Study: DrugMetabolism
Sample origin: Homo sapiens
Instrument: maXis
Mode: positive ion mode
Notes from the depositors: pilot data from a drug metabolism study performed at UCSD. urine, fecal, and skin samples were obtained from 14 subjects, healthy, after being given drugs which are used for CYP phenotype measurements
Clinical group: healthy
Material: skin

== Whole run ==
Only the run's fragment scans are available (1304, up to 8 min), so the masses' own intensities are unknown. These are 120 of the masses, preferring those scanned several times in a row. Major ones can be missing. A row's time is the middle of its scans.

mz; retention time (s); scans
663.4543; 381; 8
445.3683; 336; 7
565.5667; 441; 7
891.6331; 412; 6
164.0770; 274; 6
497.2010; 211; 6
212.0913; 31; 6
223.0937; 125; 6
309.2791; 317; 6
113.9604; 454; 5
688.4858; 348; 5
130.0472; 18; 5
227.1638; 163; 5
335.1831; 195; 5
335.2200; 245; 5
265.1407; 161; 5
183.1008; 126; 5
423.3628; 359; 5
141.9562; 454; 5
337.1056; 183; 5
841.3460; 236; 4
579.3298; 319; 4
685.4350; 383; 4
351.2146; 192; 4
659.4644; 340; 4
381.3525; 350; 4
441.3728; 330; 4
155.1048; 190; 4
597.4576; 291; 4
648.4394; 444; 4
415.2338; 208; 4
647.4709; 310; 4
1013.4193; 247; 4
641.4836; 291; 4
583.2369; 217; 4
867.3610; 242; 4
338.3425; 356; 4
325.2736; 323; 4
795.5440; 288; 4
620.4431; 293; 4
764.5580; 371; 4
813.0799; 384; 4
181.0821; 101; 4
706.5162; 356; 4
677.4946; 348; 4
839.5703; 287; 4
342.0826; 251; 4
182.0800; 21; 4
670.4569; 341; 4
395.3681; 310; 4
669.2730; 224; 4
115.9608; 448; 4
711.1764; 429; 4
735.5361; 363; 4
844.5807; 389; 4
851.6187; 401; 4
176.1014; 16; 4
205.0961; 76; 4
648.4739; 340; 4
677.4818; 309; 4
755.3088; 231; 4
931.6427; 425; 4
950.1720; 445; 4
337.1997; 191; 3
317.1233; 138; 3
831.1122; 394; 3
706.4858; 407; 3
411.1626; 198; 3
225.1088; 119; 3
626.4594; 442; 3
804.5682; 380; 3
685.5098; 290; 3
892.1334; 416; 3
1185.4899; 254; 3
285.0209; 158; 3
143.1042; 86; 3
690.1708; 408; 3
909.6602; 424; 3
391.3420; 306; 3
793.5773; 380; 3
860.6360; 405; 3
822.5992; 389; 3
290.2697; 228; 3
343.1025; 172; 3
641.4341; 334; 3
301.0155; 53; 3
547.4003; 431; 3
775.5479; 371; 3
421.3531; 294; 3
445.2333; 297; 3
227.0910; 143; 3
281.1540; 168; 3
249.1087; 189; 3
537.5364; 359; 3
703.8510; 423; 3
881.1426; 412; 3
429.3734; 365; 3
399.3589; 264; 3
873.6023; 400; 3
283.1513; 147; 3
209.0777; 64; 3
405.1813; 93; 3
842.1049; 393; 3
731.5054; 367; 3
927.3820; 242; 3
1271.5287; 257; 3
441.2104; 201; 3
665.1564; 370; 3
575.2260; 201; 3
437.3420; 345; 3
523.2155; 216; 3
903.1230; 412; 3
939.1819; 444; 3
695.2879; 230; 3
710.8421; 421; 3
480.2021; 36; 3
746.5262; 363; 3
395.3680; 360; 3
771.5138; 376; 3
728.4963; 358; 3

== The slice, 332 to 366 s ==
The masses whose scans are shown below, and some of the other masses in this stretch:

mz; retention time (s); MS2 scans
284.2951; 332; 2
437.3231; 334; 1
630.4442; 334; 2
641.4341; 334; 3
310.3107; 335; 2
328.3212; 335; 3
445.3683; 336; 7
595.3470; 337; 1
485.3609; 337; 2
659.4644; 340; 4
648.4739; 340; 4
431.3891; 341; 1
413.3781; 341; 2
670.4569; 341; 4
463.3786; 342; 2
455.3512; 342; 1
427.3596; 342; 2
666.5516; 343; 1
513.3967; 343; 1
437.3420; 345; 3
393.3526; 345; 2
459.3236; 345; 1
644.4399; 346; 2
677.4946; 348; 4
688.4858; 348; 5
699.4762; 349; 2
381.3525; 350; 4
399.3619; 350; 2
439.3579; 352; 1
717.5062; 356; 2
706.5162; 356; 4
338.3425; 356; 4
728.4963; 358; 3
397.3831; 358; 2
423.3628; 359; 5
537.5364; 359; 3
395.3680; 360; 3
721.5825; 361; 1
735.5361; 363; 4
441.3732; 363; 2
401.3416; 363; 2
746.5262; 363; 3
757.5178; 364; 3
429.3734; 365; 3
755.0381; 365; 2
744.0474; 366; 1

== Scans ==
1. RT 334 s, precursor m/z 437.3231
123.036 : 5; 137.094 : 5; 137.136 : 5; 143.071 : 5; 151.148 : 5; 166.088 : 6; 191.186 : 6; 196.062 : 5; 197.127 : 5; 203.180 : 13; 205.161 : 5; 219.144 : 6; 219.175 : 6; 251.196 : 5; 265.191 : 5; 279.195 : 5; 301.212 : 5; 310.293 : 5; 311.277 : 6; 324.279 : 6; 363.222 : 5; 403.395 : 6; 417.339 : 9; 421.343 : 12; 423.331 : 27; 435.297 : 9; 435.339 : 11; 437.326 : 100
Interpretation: Best ion formula, uncertain: C24H46NaO5+. Another ion of the same compound would help confirm this.

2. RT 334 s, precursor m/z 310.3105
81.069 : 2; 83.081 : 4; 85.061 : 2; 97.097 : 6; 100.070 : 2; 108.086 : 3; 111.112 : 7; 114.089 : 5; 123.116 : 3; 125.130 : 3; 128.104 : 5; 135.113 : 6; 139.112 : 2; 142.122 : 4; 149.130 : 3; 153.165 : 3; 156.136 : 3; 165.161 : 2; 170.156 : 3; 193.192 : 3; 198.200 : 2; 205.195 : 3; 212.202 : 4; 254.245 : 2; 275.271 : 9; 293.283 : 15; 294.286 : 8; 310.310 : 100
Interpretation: Probably FA 20:1 amide, C20H39NO, as [M+H]+.

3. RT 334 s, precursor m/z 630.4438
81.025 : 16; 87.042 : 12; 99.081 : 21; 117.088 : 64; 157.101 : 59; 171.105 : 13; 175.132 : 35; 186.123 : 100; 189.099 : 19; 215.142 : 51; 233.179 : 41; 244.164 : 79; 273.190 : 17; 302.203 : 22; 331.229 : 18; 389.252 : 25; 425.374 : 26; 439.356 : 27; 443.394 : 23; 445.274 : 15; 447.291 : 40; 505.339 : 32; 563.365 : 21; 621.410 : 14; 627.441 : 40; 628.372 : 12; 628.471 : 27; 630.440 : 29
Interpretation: Small ions: 157.101 C12H13+, 87.042 C4H7O2+.

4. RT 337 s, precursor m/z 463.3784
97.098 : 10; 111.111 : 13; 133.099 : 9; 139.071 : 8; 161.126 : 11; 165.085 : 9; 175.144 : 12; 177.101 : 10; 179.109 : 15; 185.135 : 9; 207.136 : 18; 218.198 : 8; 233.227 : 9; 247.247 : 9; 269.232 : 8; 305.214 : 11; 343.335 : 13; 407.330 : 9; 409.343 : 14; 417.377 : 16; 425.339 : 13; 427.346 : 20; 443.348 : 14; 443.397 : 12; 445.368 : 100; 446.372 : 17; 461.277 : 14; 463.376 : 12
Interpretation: Best ion formula, uncertain: C29H51O4+.

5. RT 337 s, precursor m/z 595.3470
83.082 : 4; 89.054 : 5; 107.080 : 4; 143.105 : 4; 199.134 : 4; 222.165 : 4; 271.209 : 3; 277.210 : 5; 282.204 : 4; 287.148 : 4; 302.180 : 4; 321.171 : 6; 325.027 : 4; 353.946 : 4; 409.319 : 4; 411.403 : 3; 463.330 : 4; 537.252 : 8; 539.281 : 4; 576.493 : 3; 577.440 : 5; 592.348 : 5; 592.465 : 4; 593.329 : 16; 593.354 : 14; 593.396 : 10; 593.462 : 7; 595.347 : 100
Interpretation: Best ion formula, uncertain: C30H52NaO10+. Another ion of the same compound would help confirm this.

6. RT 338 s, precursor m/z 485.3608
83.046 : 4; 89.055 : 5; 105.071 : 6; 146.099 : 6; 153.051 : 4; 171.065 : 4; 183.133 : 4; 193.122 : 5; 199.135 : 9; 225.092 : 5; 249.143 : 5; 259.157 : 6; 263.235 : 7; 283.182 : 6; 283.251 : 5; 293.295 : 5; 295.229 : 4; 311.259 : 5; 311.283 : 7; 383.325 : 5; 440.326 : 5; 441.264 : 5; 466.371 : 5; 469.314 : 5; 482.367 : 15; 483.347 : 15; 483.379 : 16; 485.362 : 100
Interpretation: Best ion formula, uncertain: C29H50NaO4+. Another ion of the same compound would help confirm this.

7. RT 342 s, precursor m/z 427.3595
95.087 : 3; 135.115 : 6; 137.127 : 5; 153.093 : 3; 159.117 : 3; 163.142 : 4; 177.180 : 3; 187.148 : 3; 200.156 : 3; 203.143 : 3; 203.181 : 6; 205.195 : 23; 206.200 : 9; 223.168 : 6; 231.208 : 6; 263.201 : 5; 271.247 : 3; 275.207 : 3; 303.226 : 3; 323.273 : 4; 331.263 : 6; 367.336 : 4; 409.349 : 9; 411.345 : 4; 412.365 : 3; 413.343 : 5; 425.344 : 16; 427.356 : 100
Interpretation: Best ion formula, uncertain: C29H47O2+.
Assigned peaks: 95.087 = C7H11+; 135.115 = C10H15+; 159.117 = C12H15+; 187.148 = C14H19+; 203.143 = C14H19O+; 205.195 = C15H25+; 223.168 = C14H23O2+; 231.208 = C17H27+; 263.201 = C17H27O2+; 323.273 = C24H35+; 331.263 = C22H35O2+ (loss of C7H12); 367.336 = C27H43+ (loss of C2H4O2); 409.349 = C29H45O+ (loss of H2O); 413.343 = C28H45O2+ (loss of CH2); 427.356 = C29H47O2+ (precursor)

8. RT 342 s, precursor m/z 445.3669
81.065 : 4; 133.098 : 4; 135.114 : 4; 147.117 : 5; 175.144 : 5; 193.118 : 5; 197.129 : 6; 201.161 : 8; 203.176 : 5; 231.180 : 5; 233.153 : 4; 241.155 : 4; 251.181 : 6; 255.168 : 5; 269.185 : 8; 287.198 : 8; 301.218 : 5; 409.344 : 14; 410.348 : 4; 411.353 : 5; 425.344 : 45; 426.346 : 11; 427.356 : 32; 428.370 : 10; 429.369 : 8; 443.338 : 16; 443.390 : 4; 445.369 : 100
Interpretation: Best ion formula, uncertain: C29H49O3+.

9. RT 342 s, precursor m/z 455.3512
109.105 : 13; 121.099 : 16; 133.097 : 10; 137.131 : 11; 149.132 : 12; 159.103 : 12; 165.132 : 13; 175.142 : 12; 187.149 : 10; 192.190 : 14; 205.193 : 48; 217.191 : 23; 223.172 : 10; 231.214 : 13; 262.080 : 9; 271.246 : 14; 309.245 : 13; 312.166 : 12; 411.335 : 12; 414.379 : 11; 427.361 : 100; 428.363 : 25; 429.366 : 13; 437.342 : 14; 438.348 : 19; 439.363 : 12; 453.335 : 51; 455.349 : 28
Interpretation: Best ion formula, uncertain: C30H47O3+.

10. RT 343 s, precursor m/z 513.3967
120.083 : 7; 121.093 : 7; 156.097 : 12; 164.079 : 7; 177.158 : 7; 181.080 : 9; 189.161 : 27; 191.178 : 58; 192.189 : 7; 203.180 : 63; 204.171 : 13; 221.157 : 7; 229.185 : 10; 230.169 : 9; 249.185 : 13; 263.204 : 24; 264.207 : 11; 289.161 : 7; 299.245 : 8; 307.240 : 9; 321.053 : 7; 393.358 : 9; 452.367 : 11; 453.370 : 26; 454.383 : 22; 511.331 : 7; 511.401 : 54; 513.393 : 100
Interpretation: Ion formula C33H53O4+; adduct and structure open. A better scan would help confirm this.
Assigned peaks: 189.161 = C14H21+; 191.178 = C14H23+; 203.180 = C15H23+; 249.185 = C16H25O2+; 307.240 = C23H31+; 453.370 = C31H49O2+ (loss of C2H4O2); 513.393 = C33H53O4+ (precursor)

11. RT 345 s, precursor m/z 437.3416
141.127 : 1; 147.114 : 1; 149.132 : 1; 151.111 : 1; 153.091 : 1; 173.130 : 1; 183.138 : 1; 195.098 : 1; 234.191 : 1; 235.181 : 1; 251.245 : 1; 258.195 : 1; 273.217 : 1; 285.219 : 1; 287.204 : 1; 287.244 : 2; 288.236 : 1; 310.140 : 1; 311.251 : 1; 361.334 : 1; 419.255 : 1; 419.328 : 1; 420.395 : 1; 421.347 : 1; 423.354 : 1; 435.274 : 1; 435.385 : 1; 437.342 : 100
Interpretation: Best ion formula, uncertain: C30H45O2+. A better scan would help confirm this.

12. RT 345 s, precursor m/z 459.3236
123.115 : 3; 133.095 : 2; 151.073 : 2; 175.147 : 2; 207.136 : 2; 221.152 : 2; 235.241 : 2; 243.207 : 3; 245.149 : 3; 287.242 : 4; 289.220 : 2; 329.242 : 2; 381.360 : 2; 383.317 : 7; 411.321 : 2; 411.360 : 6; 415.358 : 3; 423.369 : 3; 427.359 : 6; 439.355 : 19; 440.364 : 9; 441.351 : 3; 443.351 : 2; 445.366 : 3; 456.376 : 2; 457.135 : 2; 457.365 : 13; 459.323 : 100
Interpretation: Best ion formula, uncertain: C30H44NaO2+. Another ion of the same compound would help confirm this.

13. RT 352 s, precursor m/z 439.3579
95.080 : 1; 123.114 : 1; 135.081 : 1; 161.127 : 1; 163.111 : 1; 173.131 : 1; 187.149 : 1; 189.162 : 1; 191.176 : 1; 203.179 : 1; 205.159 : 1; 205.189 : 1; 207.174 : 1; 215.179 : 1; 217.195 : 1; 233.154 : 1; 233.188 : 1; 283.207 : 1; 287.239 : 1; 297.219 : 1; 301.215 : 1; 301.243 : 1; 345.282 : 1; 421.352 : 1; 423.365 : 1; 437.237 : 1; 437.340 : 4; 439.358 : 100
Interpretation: Best ion formula, uncertain: C30H47O2+.

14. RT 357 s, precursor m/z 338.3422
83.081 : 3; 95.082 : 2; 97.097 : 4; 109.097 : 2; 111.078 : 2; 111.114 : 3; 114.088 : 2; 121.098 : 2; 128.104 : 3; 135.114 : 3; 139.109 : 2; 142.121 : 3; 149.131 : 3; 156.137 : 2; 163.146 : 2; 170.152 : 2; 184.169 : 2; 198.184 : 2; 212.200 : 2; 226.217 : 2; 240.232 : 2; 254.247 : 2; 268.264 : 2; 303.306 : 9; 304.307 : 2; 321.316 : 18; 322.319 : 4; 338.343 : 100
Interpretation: A weak lead: FA 22:1 amide, C22H43NO, [M+H]+.
Assigned peaks: 142.121 = C8H16NO+; 149.131 = C11H17+; 156.137 = C9H18NO+; 163.146 = C12H19+; 170.152 = C10H20NO+; 184.169 = C11H22NO+; 198.184 = C12H24NO+; 212.200 = C13H26NO+; 226.217 = C14H28NO+; 240.232 = C15H30NO+ (loss of C7H14); 254.247 = C16H32NO+ (loss of C6H12); 268.264 = C17H34NO+ (loss of C5H10); 303.306 = C22H39+ (loss of H2O + NH3); 321.316 = C22H41O+ (loss of NH3); 338.343 = C22H44NO+ (precursor)

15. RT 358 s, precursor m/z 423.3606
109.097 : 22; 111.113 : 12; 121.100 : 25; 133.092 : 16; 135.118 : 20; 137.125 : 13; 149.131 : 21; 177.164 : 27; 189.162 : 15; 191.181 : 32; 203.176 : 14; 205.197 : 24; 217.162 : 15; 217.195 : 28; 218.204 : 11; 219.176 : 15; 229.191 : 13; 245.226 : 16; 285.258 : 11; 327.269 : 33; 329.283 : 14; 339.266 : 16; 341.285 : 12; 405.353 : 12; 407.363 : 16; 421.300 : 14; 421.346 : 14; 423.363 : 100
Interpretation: Best ion formula, uncertain: C30H47O+.
Assigned peaks: 121.100 = C9H13+; 135.118 = C10H15+; 149.131 = C11H17+; 177.164 = C13H21+; 189.162 = C14H21+; 217.195 = C16H25+; 245.226 = C18H29+; 285.258 = C21H33+; 327.269 = C23H35O+ (loss of C7H12); 329.283 = C23H37O+ (loss of C7H10); 339.266 = C24H35O+ (loss of C6H12); 341.285 = C24H37O+ (loss of C6H10); 405.353 = C30H45+ (loss of H2O); 423.363 = C30H47O+ (precursor)

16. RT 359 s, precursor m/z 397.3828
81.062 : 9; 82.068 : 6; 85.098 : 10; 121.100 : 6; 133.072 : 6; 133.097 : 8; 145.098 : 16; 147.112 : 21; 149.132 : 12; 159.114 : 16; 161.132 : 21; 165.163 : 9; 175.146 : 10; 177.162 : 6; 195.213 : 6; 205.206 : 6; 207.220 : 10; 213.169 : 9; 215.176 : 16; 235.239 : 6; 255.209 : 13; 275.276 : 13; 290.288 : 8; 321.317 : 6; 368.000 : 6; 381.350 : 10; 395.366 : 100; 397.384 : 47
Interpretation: Best ion formula, uncertain: C29H49+.

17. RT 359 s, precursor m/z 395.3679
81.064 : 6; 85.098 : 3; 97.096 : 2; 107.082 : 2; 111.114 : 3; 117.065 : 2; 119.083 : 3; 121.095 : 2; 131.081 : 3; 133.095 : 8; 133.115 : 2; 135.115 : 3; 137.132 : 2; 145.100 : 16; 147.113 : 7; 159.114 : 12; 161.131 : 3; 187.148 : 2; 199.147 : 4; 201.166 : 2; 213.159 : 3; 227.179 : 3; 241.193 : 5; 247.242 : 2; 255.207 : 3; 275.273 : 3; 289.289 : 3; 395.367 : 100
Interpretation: Best ion formula, uncertain: C29H47+.

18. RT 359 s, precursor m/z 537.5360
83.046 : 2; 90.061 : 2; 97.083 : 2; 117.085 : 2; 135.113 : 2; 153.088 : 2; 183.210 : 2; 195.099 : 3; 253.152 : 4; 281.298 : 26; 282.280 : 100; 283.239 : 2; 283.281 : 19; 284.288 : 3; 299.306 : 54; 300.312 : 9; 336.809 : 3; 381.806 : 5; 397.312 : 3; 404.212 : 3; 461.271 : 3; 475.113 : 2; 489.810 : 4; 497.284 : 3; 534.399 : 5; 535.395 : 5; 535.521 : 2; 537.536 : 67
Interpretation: [M+H]+ of C34H68N2O2; a weak lead is N-[2-(hexadecanoylamino)ethyl]hexadecanamide, CCCCCCCCCCCCCCCC(=O)NCCNC(=O)CCCCCCCCCCCCCCC or something close to it. Likely class: Fatty Acyls.
Assigned peaks: 282.280 = C18H36NO+; 299.306 = C18H39N2O+; 537.536 = C34H69N2O2+ (precursor)

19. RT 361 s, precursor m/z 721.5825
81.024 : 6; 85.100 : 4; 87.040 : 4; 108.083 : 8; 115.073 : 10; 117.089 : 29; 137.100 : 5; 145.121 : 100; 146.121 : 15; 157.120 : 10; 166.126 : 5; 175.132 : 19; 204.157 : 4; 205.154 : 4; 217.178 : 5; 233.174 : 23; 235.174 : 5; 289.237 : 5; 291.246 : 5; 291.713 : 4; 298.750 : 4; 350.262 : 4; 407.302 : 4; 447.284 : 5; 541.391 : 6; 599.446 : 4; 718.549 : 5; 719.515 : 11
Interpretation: Best ion formula, uncertain: C40H81O10+.
Assigned peaks: 115.073 = C6H11O2+; 145.121 = C8H17O2+; 175.132 = C9H19O3+; 217.178 = C12H25O3+; 233.174 = C12H25O4+; 289.237 = C16H33O4+; 407.302 = C21H43O7+; 541.391 = C27H57O10+

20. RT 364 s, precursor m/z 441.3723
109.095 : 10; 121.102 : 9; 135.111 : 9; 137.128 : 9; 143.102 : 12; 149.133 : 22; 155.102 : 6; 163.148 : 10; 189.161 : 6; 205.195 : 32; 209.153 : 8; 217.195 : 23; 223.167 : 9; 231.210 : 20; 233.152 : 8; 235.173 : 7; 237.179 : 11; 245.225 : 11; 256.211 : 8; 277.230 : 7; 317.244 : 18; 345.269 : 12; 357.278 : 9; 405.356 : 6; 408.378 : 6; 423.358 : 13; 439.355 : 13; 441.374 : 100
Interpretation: Ion C30H49O2+, likely [M+H]+ of C30H48O2; structure open.
Candidates for C30H48O2 [M+H]+, with the chance of each: Roburic acid, C=C(C)C1CCC2(C)C(CC=C3C4C(C)C(C)CCC4(C)CCC32C)C1(C)CCC(=O)O: 16%; C=C(C)C1CCC2(C)C(CCC3=C4CC(C)(C)CCC4(C)CCC32C)C1(C)CCC(=O)O: 6%; none of these: 78%
Assigned peaks: 121.102 = C9H13+; 149.133 = C11H17+; 163.148 = C12H19+; 189.161 = C14H21+; 205.195 = C15H25+; 209.153 = C13H21O2+; 217.195 = C16H25+; 223.167 = C14H23O2+; 231.210 = C17H27+; 233.152 = C15H21O2+; 245.225 = C18H29+; 317.244 = C21H33O2+; 357.278 = C24H37O2+ (loss of C6H12); 423.358 = C30H47O+ (loss of H2O); 441.374 = C30H49O2+ (precursor)

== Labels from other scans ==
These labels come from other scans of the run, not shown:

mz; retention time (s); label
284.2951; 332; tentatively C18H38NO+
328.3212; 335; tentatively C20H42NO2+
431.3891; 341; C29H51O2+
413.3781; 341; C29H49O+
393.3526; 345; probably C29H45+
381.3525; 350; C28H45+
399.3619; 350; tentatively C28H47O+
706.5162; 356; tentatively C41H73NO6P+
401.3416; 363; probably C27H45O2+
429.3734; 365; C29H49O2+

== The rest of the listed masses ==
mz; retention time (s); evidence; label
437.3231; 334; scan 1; tentatively C24H46NaO5+
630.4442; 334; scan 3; unassigned
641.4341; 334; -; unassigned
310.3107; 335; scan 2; likely FA 20:1 amide, C20H39NO [M+H]+, usually a lab contaminant
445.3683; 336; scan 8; tentatively C29H49O3+
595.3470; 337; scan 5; tentatively C30H52NaO10+
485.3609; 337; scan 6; tentatively C29H50NaO4+
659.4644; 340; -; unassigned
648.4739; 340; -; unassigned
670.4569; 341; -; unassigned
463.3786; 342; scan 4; tentatively C29H51O4+
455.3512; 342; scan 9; tentatively C30H47O3+
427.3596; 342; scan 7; tentatively C29H47O2+
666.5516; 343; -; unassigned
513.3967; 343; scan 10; probably C33H53O4+
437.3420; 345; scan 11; tentatively C30H45O2+
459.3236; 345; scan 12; tentatively C30H44NaO2+
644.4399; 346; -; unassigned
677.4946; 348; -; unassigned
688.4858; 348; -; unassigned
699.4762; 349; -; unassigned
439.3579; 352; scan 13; tentatively C30H47O2+
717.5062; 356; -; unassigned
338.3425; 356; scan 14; tentatively FA 22:1 amide, C22H43NO [M+H]+, usually a lab contaminant
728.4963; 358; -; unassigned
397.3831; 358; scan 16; tentatively C29H49+
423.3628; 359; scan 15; tentatively C30H47O+
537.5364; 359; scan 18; tentatively N-[2-(hexadecanoylamino)ethyl]hexadecanamide or an isomer, C34H68N2O2 [M+H]+, usually a lab contaminant
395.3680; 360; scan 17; tentatively C29H47+
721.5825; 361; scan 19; tentatively C40H81O10+
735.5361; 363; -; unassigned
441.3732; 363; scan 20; probably C30H48O2 [M+H]+
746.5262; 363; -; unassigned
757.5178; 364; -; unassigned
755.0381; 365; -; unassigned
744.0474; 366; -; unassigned